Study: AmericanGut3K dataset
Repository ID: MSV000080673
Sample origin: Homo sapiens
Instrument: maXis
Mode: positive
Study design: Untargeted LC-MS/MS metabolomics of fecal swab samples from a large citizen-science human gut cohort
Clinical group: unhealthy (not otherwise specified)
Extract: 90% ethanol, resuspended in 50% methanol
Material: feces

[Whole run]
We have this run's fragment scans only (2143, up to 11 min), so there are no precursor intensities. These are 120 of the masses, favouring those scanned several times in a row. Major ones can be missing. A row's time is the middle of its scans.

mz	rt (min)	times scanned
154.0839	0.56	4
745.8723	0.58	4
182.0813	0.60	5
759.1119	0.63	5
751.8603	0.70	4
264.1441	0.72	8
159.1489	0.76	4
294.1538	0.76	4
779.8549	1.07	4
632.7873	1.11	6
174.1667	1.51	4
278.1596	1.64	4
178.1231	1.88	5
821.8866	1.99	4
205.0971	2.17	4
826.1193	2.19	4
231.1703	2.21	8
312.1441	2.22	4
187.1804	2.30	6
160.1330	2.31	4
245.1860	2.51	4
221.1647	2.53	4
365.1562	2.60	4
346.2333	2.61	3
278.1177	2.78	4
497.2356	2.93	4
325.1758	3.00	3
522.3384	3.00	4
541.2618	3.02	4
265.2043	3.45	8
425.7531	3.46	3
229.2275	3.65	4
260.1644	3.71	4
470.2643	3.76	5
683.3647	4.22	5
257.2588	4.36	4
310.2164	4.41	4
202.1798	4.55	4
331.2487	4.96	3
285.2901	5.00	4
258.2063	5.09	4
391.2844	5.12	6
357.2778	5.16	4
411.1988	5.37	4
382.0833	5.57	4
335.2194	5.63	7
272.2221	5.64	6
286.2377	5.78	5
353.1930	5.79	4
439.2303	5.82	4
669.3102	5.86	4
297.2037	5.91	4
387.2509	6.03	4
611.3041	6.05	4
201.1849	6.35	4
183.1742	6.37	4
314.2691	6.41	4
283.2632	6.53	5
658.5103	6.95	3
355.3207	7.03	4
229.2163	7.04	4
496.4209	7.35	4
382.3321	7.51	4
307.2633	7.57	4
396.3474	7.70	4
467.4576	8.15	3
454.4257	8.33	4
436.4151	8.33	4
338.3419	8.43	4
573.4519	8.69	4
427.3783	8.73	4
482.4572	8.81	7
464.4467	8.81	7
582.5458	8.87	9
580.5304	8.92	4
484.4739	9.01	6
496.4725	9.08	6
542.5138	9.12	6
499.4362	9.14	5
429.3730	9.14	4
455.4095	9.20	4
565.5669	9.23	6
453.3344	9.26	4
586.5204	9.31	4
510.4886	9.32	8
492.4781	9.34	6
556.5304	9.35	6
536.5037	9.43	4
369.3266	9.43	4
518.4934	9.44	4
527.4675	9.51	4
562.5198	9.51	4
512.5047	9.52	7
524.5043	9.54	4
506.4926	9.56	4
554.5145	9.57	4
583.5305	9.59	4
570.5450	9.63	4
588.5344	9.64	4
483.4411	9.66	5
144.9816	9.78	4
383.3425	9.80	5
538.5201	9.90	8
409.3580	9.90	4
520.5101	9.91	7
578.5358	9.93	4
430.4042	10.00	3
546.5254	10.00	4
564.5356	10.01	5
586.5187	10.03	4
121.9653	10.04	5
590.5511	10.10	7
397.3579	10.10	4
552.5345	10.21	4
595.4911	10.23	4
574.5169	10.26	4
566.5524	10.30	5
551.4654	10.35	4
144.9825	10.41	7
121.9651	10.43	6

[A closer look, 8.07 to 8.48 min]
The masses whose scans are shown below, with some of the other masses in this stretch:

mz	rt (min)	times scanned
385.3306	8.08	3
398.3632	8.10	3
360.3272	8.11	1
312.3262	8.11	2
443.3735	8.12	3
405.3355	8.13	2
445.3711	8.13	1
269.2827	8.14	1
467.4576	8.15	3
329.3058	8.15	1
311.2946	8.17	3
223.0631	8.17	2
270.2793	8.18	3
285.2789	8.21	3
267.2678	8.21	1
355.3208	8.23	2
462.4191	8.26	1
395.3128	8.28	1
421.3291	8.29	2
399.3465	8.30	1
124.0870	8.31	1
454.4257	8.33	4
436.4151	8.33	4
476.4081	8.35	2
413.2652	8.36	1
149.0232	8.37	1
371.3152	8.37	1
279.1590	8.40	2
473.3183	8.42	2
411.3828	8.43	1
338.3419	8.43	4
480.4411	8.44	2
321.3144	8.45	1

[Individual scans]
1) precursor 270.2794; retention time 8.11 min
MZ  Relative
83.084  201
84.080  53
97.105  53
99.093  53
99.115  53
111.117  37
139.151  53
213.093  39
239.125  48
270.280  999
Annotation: The ion is C17H36NO+. A better scan would help confirm this.

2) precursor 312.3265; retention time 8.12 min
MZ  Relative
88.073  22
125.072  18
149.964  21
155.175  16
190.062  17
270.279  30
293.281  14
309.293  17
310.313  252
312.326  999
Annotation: The ion is C20H42NO+. A better scan would help confirm this.

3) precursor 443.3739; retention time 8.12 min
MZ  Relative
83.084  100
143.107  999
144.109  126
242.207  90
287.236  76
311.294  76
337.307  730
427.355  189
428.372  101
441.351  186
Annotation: Ion formula probably C26H51O5+. A better scan would help confirm this.

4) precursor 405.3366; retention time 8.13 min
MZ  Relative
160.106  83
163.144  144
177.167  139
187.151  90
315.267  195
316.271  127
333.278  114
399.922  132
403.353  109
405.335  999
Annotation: Ion formula probably C26H45O3+.

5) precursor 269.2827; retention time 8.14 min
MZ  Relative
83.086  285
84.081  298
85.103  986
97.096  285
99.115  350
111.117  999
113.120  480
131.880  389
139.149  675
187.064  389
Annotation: Small ions: 83.086 C6H11+.

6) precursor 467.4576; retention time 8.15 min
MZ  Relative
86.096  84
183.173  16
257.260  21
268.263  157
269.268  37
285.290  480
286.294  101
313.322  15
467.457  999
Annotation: Ranked ion formulas (unconfirmed): C29H59N2O2+ 0.35. Small ions: 86.096 C5H12N+. Possible markers: 86.096 (leucine or isoleucine immonium).

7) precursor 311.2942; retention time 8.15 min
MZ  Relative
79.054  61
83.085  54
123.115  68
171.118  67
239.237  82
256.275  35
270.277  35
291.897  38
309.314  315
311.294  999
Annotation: Ion formula probably C20H39O2+.

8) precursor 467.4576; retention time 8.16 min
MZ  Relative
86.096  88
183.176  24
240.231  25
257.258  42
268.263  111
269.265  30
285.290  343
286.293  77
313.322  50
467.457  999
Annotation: [M+H]+ of C29H58N2O2; a weak lead is N-[5-(dodecanoylamino)pentyl]dodecanamide, CCCCCCCCCCCC(=O)NCCCCCNC(=O)CCCCCCCCCCC or something close to it. Confidence 0.65. Likely class: Fatty Acyls.
Peak formulas, by exact mass:
  467.457 precursor
  285.290 C17H37N2O+
  268.263 C17H34NO+
  257.258 C15H33N2O+
  240.231 C15H30NO+
  86.096 C5H12N+

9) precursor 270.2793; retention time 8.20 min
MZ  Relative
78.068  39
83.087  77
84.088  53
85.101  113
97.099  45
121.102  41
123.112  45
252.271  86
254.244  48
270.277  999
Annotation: Small ions: 85.101 C6H13+.

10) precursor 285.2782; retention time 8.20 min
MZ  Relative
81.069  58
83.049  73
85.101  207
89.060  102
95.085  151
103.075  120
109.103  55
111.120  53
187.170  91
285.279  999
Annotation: The ion is C18H37O2+. Confidence 0.96. Likely class: Fatty Acyls.
Peak formulas, by exact mass:
  103.075 C5H11O2+
  95.085 C7H11+
  85.101 C6H13+
  83.049 C5H7O+
  81.069 C6H9+

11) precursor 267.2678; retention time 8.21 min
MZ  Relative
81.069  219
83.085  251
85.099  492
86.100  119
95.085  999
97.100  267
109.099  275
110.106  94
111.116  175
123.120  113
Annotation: The ion is C18H35O+. This ion alone may not settle the call. Confidence 0.93.
Peak formulas, by exact mass:
  111.116 C8H15+
  97.100 C7H13+
  95.085 C7H11+
  83.085 C6H11+
  81.069 C6H9+

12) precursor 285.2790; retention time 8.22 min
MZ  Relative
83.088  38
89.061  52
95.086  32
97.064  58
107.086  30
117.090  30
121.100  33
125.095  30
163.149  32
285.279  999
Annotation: [M+H]+ of C18H36O2; a weak lead is Methyl heptadecanoate, CCCCCCCCCCCCCCCCC(=O)OC or something close to it.

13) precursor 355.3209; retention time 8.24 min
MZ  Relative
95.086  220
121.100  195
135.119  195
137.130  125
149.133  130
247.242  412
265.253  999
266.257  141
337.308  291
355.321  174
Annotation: The ion is C22H43O3+.

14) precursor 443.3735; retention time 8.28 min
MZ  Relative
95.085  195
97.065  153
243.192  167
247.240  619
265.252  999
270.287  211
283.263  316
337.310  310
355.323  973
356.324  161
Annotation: Small ions: 95.085 C7H11+.

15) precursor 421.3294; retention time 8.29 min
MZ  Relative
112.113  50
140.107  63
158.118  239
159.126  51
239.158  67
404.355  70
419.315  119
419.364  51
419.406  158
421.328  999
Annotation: Ion formula probably C24H46NaO4+. This ion alone may not settle the call.

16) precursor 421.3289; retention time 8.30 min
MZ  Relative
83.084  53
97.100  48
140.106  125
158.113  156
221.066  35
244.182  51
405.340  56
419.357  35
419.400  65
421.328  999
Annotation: The ion is C24H46NaO4+. This ion alone may not settle the call.

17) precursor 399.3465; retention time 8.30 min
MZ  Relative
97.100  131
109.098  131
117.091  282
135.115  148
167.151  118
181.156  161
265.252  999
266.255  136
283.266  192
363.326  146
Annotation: Ion formula probably C24H47O4+. A better scan would help confirm this. Confidence 0.86.
Candidates for C24H46O4 [M+H]+, with the chance of each:
  12-hexanoyloxyoctadecanoic acid, CCCCCCC(CCCCCCCCCCC(=O)O)OC(=O)CCCCC: 3%
  9-hexanoyloxyoctadecanoic acid, CCCCCCCCCC(CCCCCCCC(=O)O)OC(=O)CCCCC: 3%
  10-hexanoyloxyoctadecanoic acid, CCCCCCCCC(CCCCCCCCC(=O)O)OC(=O)CCCCC: 3%
  2,2-bis(hydroxymethyl)butyl (Z)-octadec-9-enoate, CCCCCCCCC=CCCCCCCCC(=O)OCC(CC)(CO)CO: 3%
  none of these: 88%
Peak formulas, by exact mass:
  265.252 C18H33O+
  117.091 C6H13O2+
  97.100 C7H13+

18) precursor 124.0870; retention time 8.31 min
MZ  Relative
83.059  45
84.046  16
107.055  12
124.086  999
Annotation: The ion is C6H10N3+. Confidence 1.00. Likely class: Diazines.
Peak formulas, by exact mass:
  124.086 precursor
  83.059 C4H7N2+ (C2H3N lost)

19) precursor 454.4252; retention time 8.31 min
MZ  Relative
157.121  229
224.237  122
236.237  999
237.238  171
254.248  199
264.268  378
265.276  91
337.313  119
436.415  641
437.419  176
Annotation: Lipid: Cer 28:1;O2 (C28H55NO3, [M+H]+). Sum composition; the individual chains are not resolved.
Peak formulas, by exact mass:
  436.415 C28H54NO2+ (H2O lost)
  264.268 C18H34N+
  254.248 C16H32NO+
  236.237 C16H30N+
  224.237 C15H30N+
  157.121 C9H17O2+

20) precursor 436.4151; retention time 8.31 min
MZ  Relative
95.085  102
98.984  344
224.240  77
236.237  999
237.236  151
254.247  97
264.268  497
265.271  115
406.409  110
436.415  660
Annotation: Appears at about the same time as scan 19, and together they fit one molecule, C28H55NO3, as [M+H]+ there and [M+H-H2O]+ here. The ion is then C28H54NO2+.
Peak formulas, by exact mass:
  436.415 precursor
  264.268 C18H34N+
  254.247 C16H32NO+
  236.237 C16H30N+
  95.085 C7H11+

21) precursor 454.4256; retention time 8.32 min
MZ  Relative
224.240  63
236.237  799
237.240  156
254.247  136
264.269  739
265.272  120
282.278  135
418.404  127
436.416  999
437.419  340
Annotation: Level 3: Cer 28:1;O2 | C28H55NO3 | [M+H]+.
Peak formulas, by exact mass:
  418.404 C28H52NO+ (2 H2O lost)
  282.278 C18H36NO+
  254.247 C16H32NO+
  236.237 C16H30N+

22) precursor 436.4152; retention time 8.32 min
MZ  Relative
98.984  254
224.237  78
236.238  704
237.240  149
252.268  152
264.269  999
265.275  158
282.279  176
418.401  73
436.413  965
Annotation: Elutes with scan 19, and the two masses fit one molecule, C28H55NO3, as [M+H]+ there and [M+H-H2O]+ here. The ion is then C28H54NO2+.
Peak formulas, by exact mass:
  436.413 precursor
  282.279 C18H36NO+
  264.269 C18H34N+
  252.268 C17H34N+
  224.237 C15H30N+

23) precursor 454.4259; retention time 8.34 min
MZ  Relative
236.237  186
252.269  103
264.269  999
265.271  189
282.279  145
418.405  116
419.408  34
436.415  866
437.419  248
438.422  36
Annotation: Cer 28:1;O2, C28H55NO3, [M+H]+; ceramide by its class-specific fragments. Sum composition; the individual chains are not resolved.
Peak formulas, by exact mass:
  282.279 C18H36NO+
  236.237 C16H30N+

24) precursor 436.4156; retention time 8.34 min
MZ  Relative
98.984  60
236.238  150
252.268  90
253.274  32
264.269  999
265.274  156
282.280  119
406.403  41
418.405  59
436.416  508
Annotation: Comes out with scan 19, and together they fit one molecule, C28H55NO3, as [M+H]+ there and [M+H-H2O]+ here. So this ion is probably C28H54NO2+.
Peak formulas, by exact mass:
  436.416 precursor
  406.403 C27H52NO+ (CH2O lost)
  264.269 C18H34N+
  252.268 C17H34N+

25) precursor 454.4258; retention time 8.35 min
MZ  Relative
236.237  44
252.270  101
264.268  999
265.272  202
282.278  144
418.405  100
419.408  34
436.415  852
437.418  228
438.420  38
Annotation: Cer 28:1;O2, C28H55NO3, [M+H]+; ceramide by its class-specific fragments.
Peak formulas, by exact mass:
  436.415 C28H54NO2+ (H2O lost)
  282.278 C18H36NO+
  264.268 C18H34N+
  236.237 C16H30N+

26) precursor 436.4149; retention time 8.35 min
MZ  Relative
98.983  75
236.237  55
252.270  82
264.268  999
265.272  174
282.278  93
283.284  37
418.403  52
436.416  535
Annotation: Comes out with scan 19, and the two masses fit one molecule, C28H55NO3, as [M+H]+ there and [M+H-H2O]+ here. The ion is then C28H54NO2+.
Peak formulas, by exact mass:
  436.416 precursor
  418.403 C28H52NO+ (H2O lost)
  282.278 C18H36NO+
  264.268 C18H34N+
  236.237 C16H30N+

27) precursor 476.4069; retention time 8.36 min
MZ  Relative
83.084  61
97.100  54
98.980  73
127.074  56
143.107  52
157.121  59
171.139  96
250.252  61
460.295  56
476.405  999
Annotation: Comes out with scan 19, and the two masses fit one molecule, C28H55NO3, as [M+H]+ there and [M+Na]+ here. So this ion is probably C28H55NNaO3+.

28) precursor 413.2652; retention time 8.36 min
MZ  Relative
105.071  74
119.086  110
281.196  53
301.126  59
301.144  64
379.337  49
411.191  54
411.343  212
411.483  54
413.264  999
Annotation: Ion formula probably C24H38NaO4+. A better scan would help confirm this.

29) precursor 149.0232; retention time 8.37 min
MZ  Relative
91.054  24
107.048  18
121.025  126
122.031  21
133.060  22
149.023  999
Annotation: Ion formula probably C8H5O3+.

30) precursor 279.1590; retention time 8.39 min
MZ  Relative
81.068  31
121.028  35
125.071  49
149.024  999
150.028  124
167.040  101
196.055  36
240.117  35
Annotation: The ion is C16H23O4+. A better scan would help confirm this.

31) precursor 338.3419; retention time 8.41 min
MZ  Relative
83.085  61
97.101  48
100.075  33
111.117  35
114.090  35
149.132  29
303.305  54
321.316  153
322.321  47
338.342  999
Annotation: A weak lead: FA 22:1 amide, C22H43NO, [M+H]+. Confidence 0.50.
Peak formulas, by exact mass:
  338.342 precursor
  303.305 C22H39+ (H2O + NH3 lost)
  149.132 C11H17+
  114.090 C6H12NO+
  111.117 C8H15+
  100.075 C5H10NO+
  97.101 C7H13+
  83.085 C6H11+

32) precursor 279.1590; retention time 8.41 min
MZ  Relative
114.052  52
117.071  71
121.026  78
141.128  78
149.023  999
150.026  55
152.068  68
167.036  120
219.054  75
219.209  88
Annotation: Ion C16H23O4+, likely [M+H]+ of C16H22O4; structure open. Confidence 0.96. Likely class: Benzene and substituted derivatives.
Peak formulas, by exact mass:
  149.023 C8H5O3+

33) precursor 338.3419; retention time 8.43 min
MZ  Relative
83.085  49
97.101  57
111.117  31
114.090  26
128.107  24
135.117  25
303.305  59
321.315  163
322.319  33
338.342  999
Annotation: A weak lead: FA 22:1 amide, C22H43NO, [M+H]+. Confidence 0.51.
Peak formulas, by exact mass:
  338.342 precursor
  321.315 C22H41O+ (NH3 lost)
  303.305 C22H39+ (H2O + NH3 lost)
  135.117 C10H15+
  128.107 C7H14NO+
  114.090 C6H12NO+
  111.117 C8H15+
  97.101 C7H13+
  83.085 C6H11+

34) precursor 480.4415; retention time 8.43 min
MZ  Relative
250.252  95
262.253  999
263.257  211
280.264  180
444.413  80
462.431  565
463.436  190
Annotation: Probably Cer 30:2;O2, C30H57NO3, as [M+H]+. Confidence 0.70.
Peak formulas, by exact mass:
  462.431 C30H56NO2+ (H2O lost)
  262.253 C18H32N+
  250.252 C17H32N+

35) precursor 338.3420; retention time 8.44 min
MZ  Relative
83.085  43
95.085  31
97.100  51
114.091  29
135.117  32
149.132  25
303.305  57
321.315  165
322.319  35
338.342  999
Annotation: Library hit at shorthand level: FA 22:1 amide | C22H43NO | [M+H]+. Belongs to fatty acid amide.
Peak formulas, by exact mass:
  338.342 precursor
  321.315 C22H41O+ (NH3 lost)
  303.305 C22H39+ (H2O + NH3 lost)
  149.132 C11H17+
  135.117 C10H15+
  114.091 C6H12NO+
  97.100 C7H13+
  95.085 C7H11+
  83.085 C6H11+

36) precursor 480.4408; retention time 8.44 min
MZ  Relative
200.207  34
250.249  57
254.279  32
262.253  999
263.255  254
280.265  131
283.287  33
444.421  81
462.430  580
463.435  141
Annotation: A weak lead: Cer 30:2;O2, C30H57NO3, [M+H]+. A better scan would help confirm this. Confidence 0.69.
Peak formulas, by exact mass:
  462.430 C30H56NO2+ (H2O lost)
  262.253 C18H32N+

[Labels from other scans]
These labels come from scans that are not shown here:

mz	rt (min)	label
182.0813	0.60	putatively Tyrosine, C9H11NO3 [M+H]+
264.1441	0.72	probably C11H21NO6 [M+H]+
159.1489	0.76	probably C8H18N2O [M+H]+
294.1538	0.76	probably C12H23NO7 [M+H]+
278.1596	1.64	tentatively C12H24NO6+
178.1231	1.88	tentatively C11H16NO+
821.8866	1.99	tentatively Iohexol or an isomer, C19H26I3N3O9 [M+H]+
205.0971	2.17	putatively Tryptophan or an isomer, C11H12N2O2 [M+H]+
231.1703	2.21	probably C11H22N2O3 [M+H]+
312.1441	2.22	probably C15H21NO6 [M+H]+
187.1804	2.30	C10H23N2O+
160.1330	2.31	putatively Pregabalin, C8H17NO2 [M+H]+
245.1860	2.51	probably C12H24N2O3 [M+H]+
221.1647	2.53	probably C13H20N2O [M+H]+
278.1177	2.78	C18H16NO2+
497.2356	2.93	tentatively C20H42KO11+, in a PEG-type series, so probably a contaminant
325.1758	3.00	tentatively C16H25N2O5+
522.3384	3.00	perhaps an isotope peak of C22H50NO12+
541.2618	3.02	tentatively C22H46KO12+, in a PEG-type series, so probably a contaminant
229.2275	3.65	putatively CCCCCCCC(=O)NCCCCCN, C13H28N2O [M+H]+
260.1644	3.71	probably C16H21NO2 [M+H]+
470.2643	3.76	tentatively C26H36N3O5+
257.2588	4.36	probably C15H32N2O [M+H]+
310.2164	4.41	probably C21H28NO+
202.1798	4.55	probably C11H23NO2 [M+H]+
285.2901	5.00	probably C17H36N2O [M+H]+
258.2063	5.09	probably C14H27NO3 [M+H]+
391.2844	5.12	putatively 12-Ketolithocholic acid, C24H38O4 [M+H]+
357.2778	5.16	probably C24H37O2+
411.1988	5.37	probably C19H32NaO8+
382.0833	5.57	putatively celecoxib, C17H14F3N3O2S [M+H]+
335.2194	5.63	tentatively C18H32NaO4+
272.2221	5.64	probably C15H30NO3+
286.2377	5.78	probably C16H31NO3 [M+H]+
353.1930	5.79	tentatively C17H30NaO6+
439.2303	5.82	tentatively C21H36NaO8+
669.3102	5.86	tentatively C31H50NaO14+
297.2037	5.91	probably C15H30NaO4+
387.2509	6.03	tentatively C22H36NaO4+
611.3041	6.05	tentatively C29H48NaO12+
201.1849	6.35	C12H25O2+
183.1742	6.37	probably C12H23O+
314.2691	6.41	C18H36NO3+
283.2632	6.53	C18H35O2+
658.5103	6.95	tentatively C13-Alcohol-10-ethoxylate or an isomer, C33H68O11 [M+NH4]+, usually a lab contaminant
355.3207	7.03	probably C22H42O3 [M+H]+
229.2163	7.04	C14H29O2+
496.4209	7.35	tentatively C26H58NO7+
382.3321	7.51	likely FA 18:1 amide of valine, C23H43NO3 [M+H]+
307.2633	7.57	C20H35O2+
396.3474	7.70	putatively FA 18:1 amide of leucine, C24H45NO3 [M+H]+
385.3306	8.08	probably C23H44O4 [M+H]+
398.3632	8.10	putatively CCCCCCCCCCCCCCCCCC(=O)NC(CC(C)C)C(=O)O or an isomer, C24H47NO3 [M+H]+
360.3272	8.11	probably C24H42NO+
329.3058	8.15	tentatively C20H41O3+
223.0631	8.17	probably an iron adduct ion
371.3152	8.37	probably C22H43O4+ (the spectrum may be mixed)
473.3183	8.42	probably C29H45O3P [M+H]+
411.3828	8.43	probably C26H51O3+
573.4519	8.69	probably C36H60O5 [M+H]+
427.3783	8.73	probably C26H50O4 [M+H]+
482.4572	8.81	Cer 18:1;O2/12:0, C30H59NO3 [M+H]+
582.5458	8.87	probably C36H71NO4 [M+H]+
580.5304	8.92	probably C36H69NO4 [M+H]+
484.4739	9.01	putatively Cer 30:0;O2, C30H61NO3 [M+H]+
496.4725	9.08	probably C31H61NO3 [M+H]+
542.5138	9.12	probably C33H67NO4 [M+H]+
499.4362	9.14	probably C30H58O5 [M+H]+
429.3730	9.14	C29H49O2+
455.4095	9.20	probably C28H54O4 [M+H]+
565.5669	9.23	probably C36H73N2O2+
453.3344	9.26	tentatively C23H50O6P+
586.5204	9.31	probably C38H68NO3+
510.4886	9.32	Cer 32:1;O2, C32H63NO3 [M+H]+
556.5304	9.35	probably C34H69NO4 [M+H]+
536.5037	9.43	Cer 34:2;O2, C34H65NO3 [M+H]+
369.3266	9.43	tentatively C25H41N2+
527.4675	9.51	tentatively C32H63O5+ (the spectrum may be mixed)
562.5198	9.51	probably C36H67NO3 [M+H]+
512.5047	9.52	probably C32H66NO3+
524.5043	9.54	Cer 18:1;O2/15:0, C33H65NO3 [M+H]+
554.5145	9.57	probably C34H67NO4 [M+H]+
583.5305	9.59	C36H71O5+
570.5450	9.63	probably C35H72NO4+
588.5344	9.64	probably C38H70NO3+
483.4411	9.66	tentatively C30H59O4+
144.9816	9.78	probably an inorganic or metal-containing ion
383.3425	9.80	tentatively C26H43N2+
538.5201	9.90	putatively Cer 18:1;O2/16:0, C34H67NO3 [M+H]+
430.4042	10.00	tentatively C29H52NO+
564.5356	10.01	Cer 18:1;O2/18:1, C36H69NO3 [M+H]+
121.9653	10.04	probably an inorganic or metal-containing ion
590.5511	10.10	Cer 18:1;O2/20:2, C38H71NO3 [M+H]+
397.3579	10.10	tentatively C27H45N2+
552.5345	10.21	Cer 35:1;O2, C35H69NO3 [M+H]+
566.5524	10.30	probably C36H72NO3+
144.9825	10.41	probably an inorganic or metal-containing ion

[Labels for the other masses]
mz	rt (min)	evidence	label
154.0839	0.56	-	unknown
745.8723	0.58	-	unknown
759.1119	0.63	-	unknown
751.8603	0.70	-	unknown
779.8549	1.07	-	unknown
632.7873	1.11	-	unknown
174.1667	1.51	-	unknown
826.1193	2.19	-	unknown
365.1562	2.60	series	probably an ethoxylated polymer, in a series 44.026 Da apart in neutral mass
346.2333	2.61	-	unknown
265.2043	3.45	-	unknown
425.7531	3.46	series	probably an ethoxylated polymer, in a series 44.026 Da apart in neutral mass
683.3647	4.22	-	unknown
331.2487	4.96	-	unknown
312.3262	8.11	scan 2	probably C20H42NO+
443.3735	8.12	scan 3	tentatively C26H51O5+
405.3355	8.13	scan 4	tentatively C26H45O3+
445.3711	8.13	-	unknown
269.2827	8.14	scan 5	unknown
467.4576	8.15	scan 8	tentatively N-[5-(dodecanoylamino)pentyl]dodecanamide or an isomer, C29H58N2O2 [M+H]+
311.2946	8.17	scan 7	tentatively C20H39O2+
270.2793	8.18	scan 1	probably C17H36NO+
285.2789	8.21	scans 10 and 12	tentatively Methyl heptadecanoate or an isomer, C18H36O2 [M+H]+, often an added standard
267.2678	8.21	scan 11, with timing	probably [M+H-H2O]+ of the molecule that gives 285.2789 (tentatively Methyl heptadecanoate or an isomer), often an added standard
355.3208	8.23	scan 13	probably C22H43O3+
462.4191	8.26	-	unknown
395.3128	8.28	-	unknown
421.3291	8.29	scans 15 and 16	tentatively C24H46NaO4+
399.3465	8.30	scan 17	tentatively C24H47O4+
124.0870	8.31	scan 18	C6H10N3+
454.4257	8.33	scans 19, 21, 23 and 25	Cer 28:1;O2, C28H55NO3 [M+H]+
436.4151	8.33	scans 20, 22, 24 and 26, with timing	probably [M+H-H2O]+ of the molecule that gives 454.4257 (Cer 28:1;O2)
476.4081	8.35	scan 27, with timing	probably [M+Na]+ of the molecule that gives 454.4257 (Cer 28:1;O2)
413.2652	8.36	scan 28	tentatively C24H38NaO4+
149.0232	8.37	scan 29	tentatively C8H5O3+
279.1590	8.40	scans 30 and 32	probably C16H22O4 [M+H]+
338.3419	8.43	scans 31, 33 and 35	putatively FA 22:1 amide, C22H43NO [M+H]+, usually a lab contaminant
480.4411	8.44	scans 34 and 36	likely Cer 30:2;O2, C30H57NO3 [M+H]+
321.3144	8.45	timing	probably [M+H-NH3]+ of the molecule that gives 338.3419 (putatively FA 22:1 amide), usually a lab contaminant
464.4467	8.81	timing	probably [M+H-H2O]+ of the molecule that gives 482.4572 (Cer 18:1;O2/12:0)
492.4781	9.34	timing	probably [M+H-H2O]+ of the molecule that gives 510.4886 (Cer 32:1;O2)
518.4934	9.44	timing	probably [M+H-H2O]+ of the molecule that gives 536.5037 (Cer 34:2;O2)
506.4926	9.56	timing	probably [M+H-H2O]+ of the molecule that gives 524.5043 (Cer 18:1;O2/15:0)
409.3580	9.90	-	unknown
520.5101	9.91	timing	probably [M+H-H2O]+ of the molecule that gives 538.5201 (putatively Cer 18:1;O2/16:0)
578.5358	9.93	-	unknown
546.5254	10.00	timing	probably [M+H-H2O]+ of the molecule that gives 564.5356 (Cer 18:1;O2/18:1)
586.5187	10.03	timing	probably [M+Na]+ of the molecule that gives 564.5356 (Cer 18:1;O2/18:1)
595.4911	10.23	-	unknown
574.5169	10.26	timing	probably [M+Na]+ of the molecule that gives 552.5345 (Cer 35:1;O2)
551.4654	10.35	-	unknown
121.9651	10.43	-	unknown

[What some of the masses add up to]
- At 8.21 min, 2 masses probably come from one molecule, tentatively Methyl heptadecanoate or an isomer (C18H36O2), often an added standard: 285.2789 [M+H]+ and 267.2678 [M+H-H2O]+.
- At 8.33 min, 3 masses probably come from one molecule, Cer 28:1;O2 (C28H55NO3): 454.4257 [M+H]+, 476.4081 [M+Na]+ and 436.4151 [M+H-H2O]+.
- At 8.43 min, 2 masses probably come from one molecule, putatively FA 22:1 amide (C22H43NO), usually a lab contaminant: 338.3419 [M+H]+ and 321.3144 [M+H-NH3]+.
- At 8.81 min, 2 masses probably come from one molecule, Cer 18:1;O2/12:0 (C30H59NO3): 482.4572 [M+H]+ and 464.4467 [M+H-H2O]+.
- At 9.32 min, 2 masses probably come from one molecule, Cer 32:1;O2 (C32H63NO3): 510.4886 [M+H]+ and 492.4781 [M+H-H2O]+.
- At 9.43 min, 2 masses probably come from one molecule, Cer 34:2;O2 (C34H65NO3): 536.5037 [M+H]+ and 518.4934 [M+H-H2O]+.
- At 9.54 min, 2 masses probably come from one molecule, Cer 18:1;O2/15:0 (C33H65NO3): 524.5043 [M+H]+ and 506.4926 [M+H-H2O]+.
- At 9.90 min, 2 masses probably come from one molecule, putatively Cer 18:1;O2/16:0 (C34H67NO3): 538.5201 [M+H]+ and 520.5101 [M+H-H2O]+.
- At 10.01 min, 3 masses probably come from one molecule, Cer 18:1;O2/18:1 (C36H69NO3): 564.5356 [M+H]+, 586.5187 [M+Na]+ and 546.5254 [M+H-H2O]+.
- At 10.21 min, 2 masses probably come from one molecule, Cer 35:1;O2 (C35H69NO3): 552.5345 [M+H]+ and 574.5169 [M+Na]+.